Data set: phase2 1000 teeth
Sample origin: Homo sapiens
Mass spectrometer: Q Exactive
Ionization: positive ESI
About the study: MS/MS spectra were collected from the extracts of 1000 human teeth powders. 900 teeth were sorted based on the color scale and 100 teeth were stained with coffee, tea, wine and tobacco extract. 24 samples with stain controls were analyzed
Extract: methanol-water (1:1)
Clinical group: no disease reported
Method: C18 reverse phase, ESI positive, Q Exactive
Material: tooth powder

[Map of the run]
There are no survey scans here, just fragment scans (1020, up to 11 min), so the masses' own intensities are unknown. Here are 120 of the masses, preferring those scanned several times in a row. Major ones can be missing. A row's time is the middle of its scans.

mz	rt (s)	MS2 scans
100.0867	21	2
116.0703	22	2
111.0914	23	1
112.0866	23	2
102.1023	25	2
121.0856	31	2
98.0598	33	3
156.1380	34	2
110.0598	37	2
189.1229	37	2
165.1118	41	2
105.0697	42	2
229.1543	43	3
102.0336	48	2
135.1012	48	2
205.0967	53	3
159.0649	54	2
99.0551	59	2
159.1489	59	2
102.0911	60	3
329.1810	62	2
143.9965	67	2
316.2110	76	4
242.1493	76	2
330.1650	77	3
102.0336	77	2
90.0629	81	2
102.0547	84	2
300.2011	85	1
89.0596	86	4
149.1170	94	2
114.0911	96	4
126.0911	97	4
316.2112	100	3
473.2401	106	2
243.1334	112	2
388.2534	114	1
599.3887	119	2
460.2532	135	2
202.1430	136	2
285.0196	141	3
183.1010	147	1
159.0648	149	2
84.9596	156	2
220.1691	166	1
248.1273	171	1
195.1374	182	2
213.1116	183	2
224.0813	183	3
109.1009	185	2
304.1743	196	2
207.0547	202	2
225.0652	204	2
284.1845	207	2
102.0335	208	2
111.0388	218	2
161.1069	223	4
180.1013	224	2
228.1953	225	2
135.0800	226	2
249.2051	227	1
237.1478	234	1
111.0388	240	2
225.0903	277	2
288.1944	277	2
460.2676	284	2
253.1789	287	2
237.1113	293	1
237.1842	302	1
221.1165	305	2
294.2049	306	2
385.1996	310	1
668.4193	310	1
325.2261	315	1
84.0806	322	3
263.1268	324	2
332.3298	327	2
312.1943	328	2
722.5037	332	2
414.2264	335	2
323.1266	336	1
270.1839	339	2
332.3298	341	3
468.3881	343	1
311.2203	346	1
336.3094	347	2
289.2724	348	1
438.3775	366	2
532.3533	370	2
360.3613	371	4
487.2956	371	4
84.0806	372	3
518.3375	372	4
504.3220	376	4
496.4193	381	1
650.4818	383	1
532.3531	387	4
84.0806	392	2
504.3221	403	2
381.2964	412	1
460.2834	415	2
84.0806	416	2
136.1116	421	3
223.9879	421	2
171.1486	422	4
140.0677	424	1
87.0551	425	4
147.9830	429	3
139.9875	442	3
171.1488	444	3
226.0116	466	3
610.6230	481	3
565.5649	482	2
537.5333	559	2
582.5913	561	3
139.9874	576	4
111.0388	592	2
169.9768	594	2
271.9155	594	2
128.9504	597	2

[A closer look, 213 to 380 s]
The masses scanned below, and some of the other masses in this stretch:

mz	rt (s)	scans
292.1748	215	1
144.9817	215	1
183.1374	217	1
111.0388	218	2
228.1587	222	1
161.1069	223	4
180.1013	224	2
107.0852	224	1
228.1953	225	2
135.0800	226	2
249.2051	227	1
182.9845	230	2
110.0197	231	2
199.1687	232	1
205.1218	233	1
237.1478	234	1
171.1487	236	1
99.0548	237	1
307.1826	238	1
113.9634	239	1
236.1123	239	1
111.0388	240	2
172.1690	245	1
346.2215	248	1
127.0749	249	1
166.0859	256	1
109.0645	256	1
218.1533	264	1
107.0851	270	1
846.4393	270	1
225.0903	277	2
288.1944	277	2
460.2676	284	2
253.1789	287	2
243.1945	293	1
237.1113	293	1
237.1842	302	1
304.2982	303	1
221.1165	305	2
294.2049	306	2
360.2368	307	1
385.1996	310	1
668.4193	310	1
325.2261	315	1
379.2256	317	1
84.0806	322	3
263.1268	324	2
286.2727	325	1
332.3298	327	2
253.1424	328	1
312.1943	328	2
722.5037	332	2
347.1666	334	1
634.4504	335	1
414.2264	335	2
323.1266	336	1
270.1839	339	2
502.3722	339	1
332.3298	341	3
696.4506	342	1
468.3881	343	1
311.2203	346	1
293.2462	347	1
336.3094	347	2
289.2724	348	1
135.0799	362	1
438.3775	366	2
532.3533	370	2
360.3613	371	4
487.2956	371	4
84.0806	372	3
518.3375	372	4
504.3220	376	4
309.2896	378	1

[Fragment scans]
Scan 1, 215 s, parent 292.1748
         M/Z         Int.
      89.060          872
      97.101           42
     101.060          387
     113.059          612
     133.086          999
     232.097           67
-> Tentative composition C13H26NO6+. Estimated probability 0.76.
Peak assignments: 89.060: C4H9O2+ | 97.101: C7H13+ | 101.060: C5H9O2+ | 113.059: C6H9O2+ | 133.086: C6H13O3+

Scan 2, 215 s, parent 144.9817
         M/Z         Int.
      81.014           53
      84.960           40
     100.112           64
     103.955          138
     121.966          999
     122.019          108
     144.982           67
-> Reads as inorganic or metal-containing ion. Estimated probability 0.80.

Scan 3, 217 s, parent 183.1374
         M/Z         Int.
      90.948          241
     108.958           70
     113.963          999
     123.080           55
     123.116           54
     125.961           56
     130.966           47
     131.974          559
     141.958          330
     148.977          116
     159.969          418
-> C11H19O2+; most likely C11H18O2 as [M+H]+. No structure assigned. Some main peaks are unassigned, so the spectrum may be mixed.

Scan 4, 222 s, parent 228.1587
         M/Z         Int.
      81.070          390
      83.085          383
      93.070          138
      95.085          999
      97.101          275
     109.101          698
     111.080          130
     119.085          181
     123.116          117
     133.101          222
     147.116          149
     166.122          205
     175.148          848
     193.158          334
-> C12H22NO3+; most likely C12H21NO3 as [M+H]+. No structure assigned. Estimated probability 0.79.
Peak assignments: 81.070: C6H9+ | 83.085: C6H11+ | 93.070: C7H9+ | 95.085: C7H11+ | 97.101: C7H13+ | 109.101: C8H13+ | 111.080: C7H11O+ | 119.085: C9H11+ | 123.116: C9H15+ | 133.101: C10H13+ | 147.116: C11H15+ | 166.122: C10H16NO+ (loss of C2H6O2)

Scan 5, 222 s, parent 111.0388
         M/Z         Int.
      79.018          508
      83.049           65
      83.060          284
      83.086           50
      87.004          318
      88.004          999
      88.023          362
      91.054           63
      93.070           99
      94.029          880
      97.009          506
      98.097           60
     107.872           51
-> Formula: undetermined. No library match.

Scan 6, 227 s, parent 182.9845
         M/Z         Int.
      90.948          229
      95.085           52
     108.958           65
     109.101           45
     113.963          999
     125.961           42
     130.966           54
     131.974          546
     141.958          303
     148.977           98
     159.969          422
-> Reads as inorganic or metal-containing ion. Estimated probability 0.80.

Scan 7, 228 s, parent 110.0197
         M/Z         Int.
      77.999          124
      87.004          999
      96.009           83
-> Reads as inorganic or metal-containing ion. This scan alone may not settle the call. Estimated probability 0.90.

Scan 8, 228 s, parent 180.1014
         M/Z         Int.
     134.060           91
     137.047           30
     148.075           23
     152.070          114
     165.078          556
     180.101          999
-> Tentatively ethyl 4-(methylamino)benzoate, CCOC(=O)c1ccc(NC)cc1 (C10H13NO2, [M+H]+). Estimated probability 0.62. Class: Benzene and substituted derivatives.
Ranked candidates for C10H13NO2 [M+H]+: ethyl 4-(methylamino)benzoate, CCOC(=O)c1ccc(NC)cc1 62% | methyl 4-(dimethylamino)benzoate, COC(=O)c1ccc(N(C)C)cc1 4% | something else 34%
Peak assignments: 134.060: C8H8NO+ (loss of C2H6O) | 148.075: C9H10NO+ (loss of CH4O) | 152.070: C8H10NO2+ (loss of C2H4) | 165.078: C9H11NO2+• | 180.101: C10H14NO2+ precursor

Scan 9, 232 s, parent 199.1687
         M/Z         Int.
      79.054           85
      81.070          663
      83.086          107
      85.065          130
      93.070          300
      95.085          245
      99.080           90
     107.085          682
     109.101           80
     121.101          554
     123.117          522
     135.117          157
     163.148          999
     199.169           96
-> C12H23O2+; most likely C12H22O2 as [M+H]+. No structure assigned. Estimated probability 0.83.
Peak assignments: 79.054: C6H7+ | 81.070: C6H9+ | 83.086: C6H11+ | 85.065: C5H9O+ | 93.070: C7H9+ | 95.085: C7H11+ | 99.080: C6H11O+ | 107.085: C8H11+ | 109.101: C8H13+ (loss of C4H10O2) | 121.101: C9H13+ | 123.117: C9H15+ (loss of C3H8O2) | 135.117: C10H15+ | 163.148: C12H19+ (loss of 2 H2O) | 199.169: C12H23O2+ precursor

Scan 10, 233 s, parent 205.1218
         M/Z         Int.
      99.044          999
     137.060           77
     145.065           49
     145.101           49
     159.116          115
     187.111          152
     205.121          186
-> Ion formula C13H17O2+; adduct and structure open. Estimated probability 1.00.
Peak assignments: 99.044: C5H7O2+ | 137.060: C8H9O2+ (loss of C5H8) | 145.065: C10H9O+ (loss of C3H8O) | 145.101: C11H13+ (loss of C2H4O2) | 159.116: C12H15+ (loss of CH2O2) | 187.111: C13H15O+ (loss of H2O) | 205.121: C13H17O2+ precursor

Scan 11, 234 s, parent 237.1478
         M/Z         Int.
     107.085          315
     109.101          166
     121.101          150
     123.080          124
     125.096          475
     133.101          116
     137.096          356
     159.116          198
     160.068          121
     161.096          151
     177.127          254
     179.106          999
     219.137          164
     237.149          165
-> Ion formula C14H21O3+; adduct and structure open. Estimated probability 1.00.
Peak assignments: 107.085: C8H11+ | 109.101: C8H13+ | 121.101: C9H13+ | 123.080: C8H11O+ | 125.096: C8H13O+ | 133.101: C10H13+ | 137.096: C9H13O+ | 159.116: C12H15+ (loss of C2H6O3) | 161.096: C11H13O+ (loss of C3H8O2) | 177.127: C12H17O+ (loss of C2H4O2) | 179.106: C11H15O2+ (loss of C3H6O) | 219.137: C14H19O2+ (loss of H2O) | 237.149: C14H21O3+ precursor

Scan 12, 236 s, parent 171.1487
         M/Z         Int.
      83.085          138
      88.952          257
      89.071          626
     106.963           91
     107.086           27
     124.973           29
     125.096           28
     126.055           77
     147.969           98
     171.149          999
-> C9H19N2O+; most likely C9H18N2O as [M+H]+. No structure assigned. Estimated probability 0.93.
Ranked candidates for C9H18N2O [M+H]+: 2-amino-N-cyclohexylpropanamide, CC(N)C(=O)NC1CCCCC1 14% | 1-Cyclohexyl-3-ethylurea, CCNC(=O)NC1CCCCC1 6% | something else 80%
Peak assignments: 83.085: C6H11+ (loss of C3H8N2O) | 89.071: C3H9N2O+ (loss of C6H10) | 107.086: C8H11+ | 125.096: C8H13O+ (loss of CH6N2) | 171.149: C9H19N2O+ precursor

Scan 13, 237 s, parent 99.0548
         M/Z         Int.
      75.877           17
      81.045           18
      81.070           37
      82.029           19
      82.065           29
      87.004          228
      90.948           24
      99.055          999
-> Tentative composition C4H7N2O+.

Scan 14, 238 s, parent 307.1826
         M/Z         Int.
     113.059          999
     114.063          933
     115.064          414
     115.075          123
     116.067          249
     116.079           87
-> Formula: undetermined. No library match.

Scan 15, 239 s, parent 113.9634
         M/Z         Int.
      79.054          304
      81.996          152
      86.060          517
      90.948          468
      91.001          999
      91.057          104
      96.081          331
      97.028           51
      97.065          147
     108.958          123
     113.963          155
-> Formula: undetermined. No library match.

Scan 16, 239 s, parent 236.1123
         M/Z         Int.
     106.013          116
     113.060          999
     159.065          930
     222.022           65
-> Ion formula C9H18NO6+; adduct and structure open. Estimated probability 1.00.
Peak assignments: 106.013: C2H4NO4+ | 113.060: C6H9O2+ | 159.065: C7H11O4+ (loss of C2H7NO2)

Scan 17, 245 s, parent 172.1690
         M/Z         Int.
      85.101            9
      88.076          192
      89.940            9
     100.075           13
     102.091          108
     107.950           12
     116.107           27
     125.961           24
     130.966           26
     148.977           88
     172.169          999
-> C10H22NO+; most likely C10H21NO as [M+H]+. No structure assigned. Estimated probability 0.99.
Ranked candidates for C10H21NO [M+H]+: Decanamide, CCCCCCCCCC(N)=O 12% | N,N-Dimethyloctanamide, CCCCCCCC(=O)N(C)C 7% | something else 81%
Peak assignments: 85.101: C6H13+ (loss of C4H9NO) | 88.076: C4H10NO+ (loss of C6H12) | 100.075: C5H10NO+ (loss of C5H12) | 102.091: C5H12NO+ (loss of C5H10) | 116.107: C6H14NO+ (loss of C4H8) | 172.169: C10H22NO+ precursor

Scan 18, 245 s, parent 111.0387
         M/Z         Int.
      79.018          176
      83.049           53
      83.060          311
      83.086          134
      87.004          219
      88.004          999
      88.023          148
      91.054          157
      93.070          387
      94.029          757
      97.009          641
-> Formula: undetermined. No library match.

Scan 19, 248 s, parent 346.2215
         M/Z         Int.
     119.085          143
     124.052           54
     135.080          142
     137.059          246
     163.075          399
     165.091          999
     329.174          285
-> Tentative composition C17H32NO6+. This scan alone may not settle the call. Estimated probability 0.76.
Peak assignments: 119.085: C9H11+ | 135.080: C9H11O+ | 137.059: C8H9O2+ | 163.075: C10H11O2+ | 165.091: C10H13O2+

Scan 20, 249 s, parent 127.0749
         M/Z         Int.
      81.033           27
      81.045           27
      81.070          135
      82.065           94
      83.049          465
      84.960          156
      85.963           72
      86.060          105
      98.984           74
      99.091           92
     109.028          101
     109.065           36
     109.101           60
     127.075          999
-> Ion formula C7H11O2+; adduct and structure open.

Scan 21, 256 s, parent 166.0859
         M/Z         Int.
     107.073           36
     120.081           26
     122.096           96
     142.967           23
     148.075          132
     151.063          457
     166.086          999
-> Ion formula C9H12NO2+; adduct and structure open. Estimated probability 1.00. Class: Benzene and substituted derivatives.
Peak assignments: 120.081: C8H10N+ (loss of CH2O2) | 122.096: C8H12N+ (loss of CO2) | 148.075: C9H10NO+ (loss of H2O) | 151.063: C8H9NO2+• | 166.086: C9H12NO2+ precursor

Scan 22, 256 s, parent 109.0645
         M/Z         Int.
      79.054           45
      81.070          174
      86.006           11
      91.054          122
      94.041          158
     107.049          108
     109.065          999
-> C7H9O+; most likely C7H8O as [M+H]+. No structure assigned. Estimated probability 1.00. Class: Phenols.
Ranked candidates for C7H8O [M+H]+: O-Cresol, Cc1ccccc1O 33% | p-cresol, Cc1ccc(O)cc1 6% | Cc1cccc(O)c1 4% | something else 57%
Peak assignments: 79.054: C6H7+ (loss of CH2O) | 81.070: C6H9+ (loss of CO) | 91.054: C7H7+ (loss of H2O) | 94.041: C6H6O+• | 109.065: C7H9O+ precursor

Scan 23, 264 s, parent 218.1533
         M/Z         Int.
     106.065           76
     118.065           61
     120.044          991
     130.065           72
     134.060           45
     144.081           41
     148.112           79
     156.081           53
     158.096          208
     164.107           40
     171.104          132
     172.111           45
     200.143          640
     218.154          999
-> C14H20NO+; most likely C14H19NO as [M+H]+. No structure assigned. Estimated probability 0.75.
Peak assignments: 106.065: C7H8N+ | 118.065: C8H8N+ | 120.044: C7H6NO+ (loss of C7H14) | 130.065: C9H8N+ (loss of C5H12O) | 134.060: C8H8NO+ (loss of C6H12) | 144.081: C10H10N+ (loss of C4H10O) | 148.112: C10H14N+ (loss of C4H6O) | 156.081: C11H10N+ | 158.096: C11H12N+ (loss of C3H8O) | 164.107: C10H14NO+ (loss of C4H6) | 171.104: C12H13N+• | 172.111: C12H14N+ (loss of C2H6O) | 200.143: C14H18N+ (loss of H2O) | 218.154: C14H20NO+ precursor

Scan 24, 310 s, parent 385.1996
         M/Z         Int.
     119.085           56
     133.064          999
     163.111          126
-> Ion formula C23H29O5+; adduct and structure open. Estimated probability 0.97.
Peak assignments: 119.085: C9H11+ | 133.064: C9H9O+ | 163.111: C11H15O+

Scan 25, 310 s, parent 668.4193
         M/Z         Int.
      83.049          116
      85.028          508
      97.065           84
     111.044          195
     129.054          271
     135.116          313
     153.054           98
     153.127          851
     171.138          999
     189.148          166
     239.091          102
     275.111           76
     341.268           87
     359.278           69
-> C32H62NO13+; most likely C32H58O13 as [M+NH4]+. No structure assigned. Estimated probability 0.97.
Ranked candidates for C32H58O13 [M+NH4]+: Rha-Rha-C10-C10, CCCCCCCC(CC(=O)O)OC(=O)CC(CCCCCCC)OC1OC(C)C(O)C(O)C1OC1OC(C)C(O)C(O)C1O 33% | CCCCCCCC(CC(=O)O)OC(=O)CC(CCCCCCC)OC1OC(C)C(O)C(OC2OC(C)C(O)C(O)C2O)C1O 6% | something else 61%
Peak assignments: 83.049: C5H7O+ | 85.028: C4H5O2+ | 97.065: C6H9O+ | 111.044: C6H7O2+ | 129.054: C6H9O3+ | 135.116: C10H15+ | 153.054: C8H9O3+ | 153.127: C10H17O+ | 171.138: C10H19O2+ | 189.148: C10H21O3+ | 239.091: C12H15O5+ | 275.111: C12H19O7+ | 341.268: C20H37O4+ | 359.278: C20H39O5+

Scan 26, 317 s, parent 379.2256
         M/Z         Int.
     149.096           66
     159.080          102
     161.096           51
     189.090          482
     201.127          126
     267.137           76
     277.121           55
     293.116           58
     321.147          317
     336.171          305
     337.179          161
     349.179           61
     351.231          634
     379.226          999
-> Tentative composition C25H31O3+. Estimated probability 0.65.
Peak assignments: 149.096: C10H13O+ | 159.080: C11H11O+ | 161.096: C11H13O+ | 189.090: C12H13O2+ | 201.127: C14H17O+ | 267.137: C18H19O2+ | 277.121: C19H17O2+ | 293.116: C19H17O3+ (loss of C6H14) | 321.147: C21H21O3+ (loss of C4H10) | 336.171: C22H24O3+• | 337.179: C22H25O3+ (loss of C3H6) | 349.179: C23H25O3+ (loss of C2H6) | 351.231: C24H31O2+ (loss of CO) | 379.226: C25H31O3+ precursor

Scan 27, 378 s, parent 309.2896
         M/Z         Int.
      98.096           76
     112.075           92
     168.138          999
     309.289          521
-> C19H37N2O+; most likely C19H36N2O as [M+H]+. No structure assigned. Estimated probability 0.95.
Peak assignments: 98.096: C6H12N+ | 112.075: C6H10NO+ | 168.138: C10H18NO+ | 309.289: C19H37N2O+ precursor

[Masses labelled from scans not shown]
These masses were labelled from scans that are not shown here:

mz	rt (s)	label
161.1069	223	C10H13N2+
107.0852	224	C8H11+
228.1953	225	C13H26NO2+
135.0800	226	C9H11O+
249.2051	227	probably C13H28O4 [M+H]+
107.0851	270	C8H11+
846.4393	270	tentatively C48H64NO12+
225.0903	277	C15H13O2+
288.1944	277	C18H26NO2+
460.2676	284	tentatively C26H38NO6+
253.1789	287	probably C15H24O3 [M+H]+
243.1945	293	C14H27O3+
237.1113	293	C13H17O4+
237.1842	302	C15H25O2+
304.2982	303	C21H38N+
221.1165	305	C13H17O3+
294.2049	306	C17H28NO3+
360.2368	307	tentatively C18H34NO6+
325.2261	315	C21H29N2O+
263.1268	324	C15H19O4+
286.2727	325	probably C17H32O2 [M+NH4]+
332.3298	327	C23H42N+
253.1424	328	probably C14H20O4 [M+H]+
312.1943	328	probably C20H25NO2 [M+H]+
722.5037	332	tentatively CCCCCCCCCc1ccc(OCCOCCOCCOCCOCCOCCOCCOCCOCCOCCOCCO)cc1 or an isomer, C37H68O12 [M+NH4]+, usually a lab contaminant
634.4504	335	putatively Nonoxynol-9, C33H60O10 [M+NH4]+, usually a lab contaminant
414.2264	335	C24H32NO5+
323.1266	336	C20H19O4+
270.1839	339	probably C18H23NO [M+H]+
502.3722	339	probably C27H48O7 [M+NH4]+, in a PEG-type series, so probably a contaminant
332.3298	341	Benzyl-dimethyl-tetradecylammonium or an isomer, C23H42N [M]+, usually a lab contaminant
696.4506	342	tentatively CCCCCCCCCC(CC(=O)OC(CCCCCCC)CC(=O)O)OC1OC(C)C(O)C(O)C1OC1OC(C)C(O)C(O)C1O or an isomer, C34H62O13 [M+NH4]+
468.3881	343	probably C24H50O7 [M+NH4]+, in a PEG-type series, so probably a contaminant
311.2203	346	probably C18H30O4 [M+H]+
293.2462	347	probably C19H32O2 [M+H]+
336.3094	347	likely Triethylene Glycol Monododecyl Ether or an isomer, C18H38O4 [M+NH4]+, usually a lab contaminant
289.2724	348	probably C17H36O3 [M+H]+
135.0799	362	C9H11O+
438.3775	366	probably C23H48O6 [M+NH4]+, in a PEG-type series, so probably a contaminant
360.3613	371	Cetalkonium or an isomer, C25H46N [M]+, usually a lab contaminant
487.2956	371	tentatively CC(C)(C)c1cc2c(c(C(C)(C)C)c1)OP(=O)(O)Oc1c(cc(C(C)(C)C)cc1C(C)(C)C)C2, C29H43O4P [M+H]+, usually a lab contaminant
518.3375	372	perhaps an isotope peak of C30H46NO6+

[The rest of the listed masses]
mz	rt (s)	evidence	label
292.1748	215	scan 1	tentatively C13H26NO6+
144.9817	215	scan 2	probably an inorganic or metal-containing ion
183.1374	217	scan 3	probably C11H18O2 [M+H]+ (the spectrum may be mixed)
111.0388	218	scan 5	unlabelled
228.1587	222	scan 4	probably C12H21NO3 [M+H]+
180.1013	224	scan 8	tentatively ethyl 4-(methylamino)benzoate, C10H13NO2 [M+H]+
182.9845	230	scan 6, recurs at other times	probably an inorganic or metal-containing ion (perhaps background, or a peak's tail)
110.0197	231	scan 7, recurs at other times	probably an inorganic or metal-containing ion (perhaps background, or a peak's tail)
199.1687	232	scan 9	probably C12H22O2 [M+H]+
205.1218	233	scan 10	C13H17O2+
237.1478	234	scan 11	C14H21O3+
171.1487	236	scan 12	probably C9H18N2O [M+H]+
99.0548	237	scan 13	tentatively C4H7N2O+
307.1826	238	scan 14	unlabelled
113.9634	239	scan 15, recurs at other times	unlabelled (perhaps background, or a peak's tail)
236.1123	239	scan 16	C9H18NO6+
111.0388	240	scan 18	unlabelled
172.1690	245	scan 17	probably C10H21NO [M+H]+
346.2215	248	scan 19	tentatively C17H32NO6+
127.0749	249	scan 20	probably C7H11O2+
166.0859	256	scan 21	C9H12NO2+
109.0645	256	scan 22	probably C7H8O [M+H]+
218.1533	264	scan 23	probably C14H19NO [M+H]+
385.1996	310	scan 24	C23H29O5+
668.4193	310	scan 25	probably C32H58O13 [M+NH4]+
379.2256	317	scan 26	tentatively C25H31O3+
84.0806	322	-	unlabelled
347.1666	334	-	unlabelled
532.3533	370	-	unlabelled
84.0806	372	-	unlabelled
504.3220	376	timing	probably [M+NH4]+ of the molecule that gives 487.2956 (C29H43O4P), usually a lab contaminant
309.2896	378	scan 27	probably C19H36N2O [M+H]+

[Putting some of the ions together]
- At 371 s, 2 masses probably come from one molecule, tentatively CC(C)(C)c1cc2c(c(C(C)(C)C)c1)OP(=O)(O)Oc1c(cc(C(C)(C)C)cc1C(C)(C)C)C2 (C29H43O4P), usually a lab contaminant: 487.2956 [M+H]+ and 504.3220 [M+NH4]+.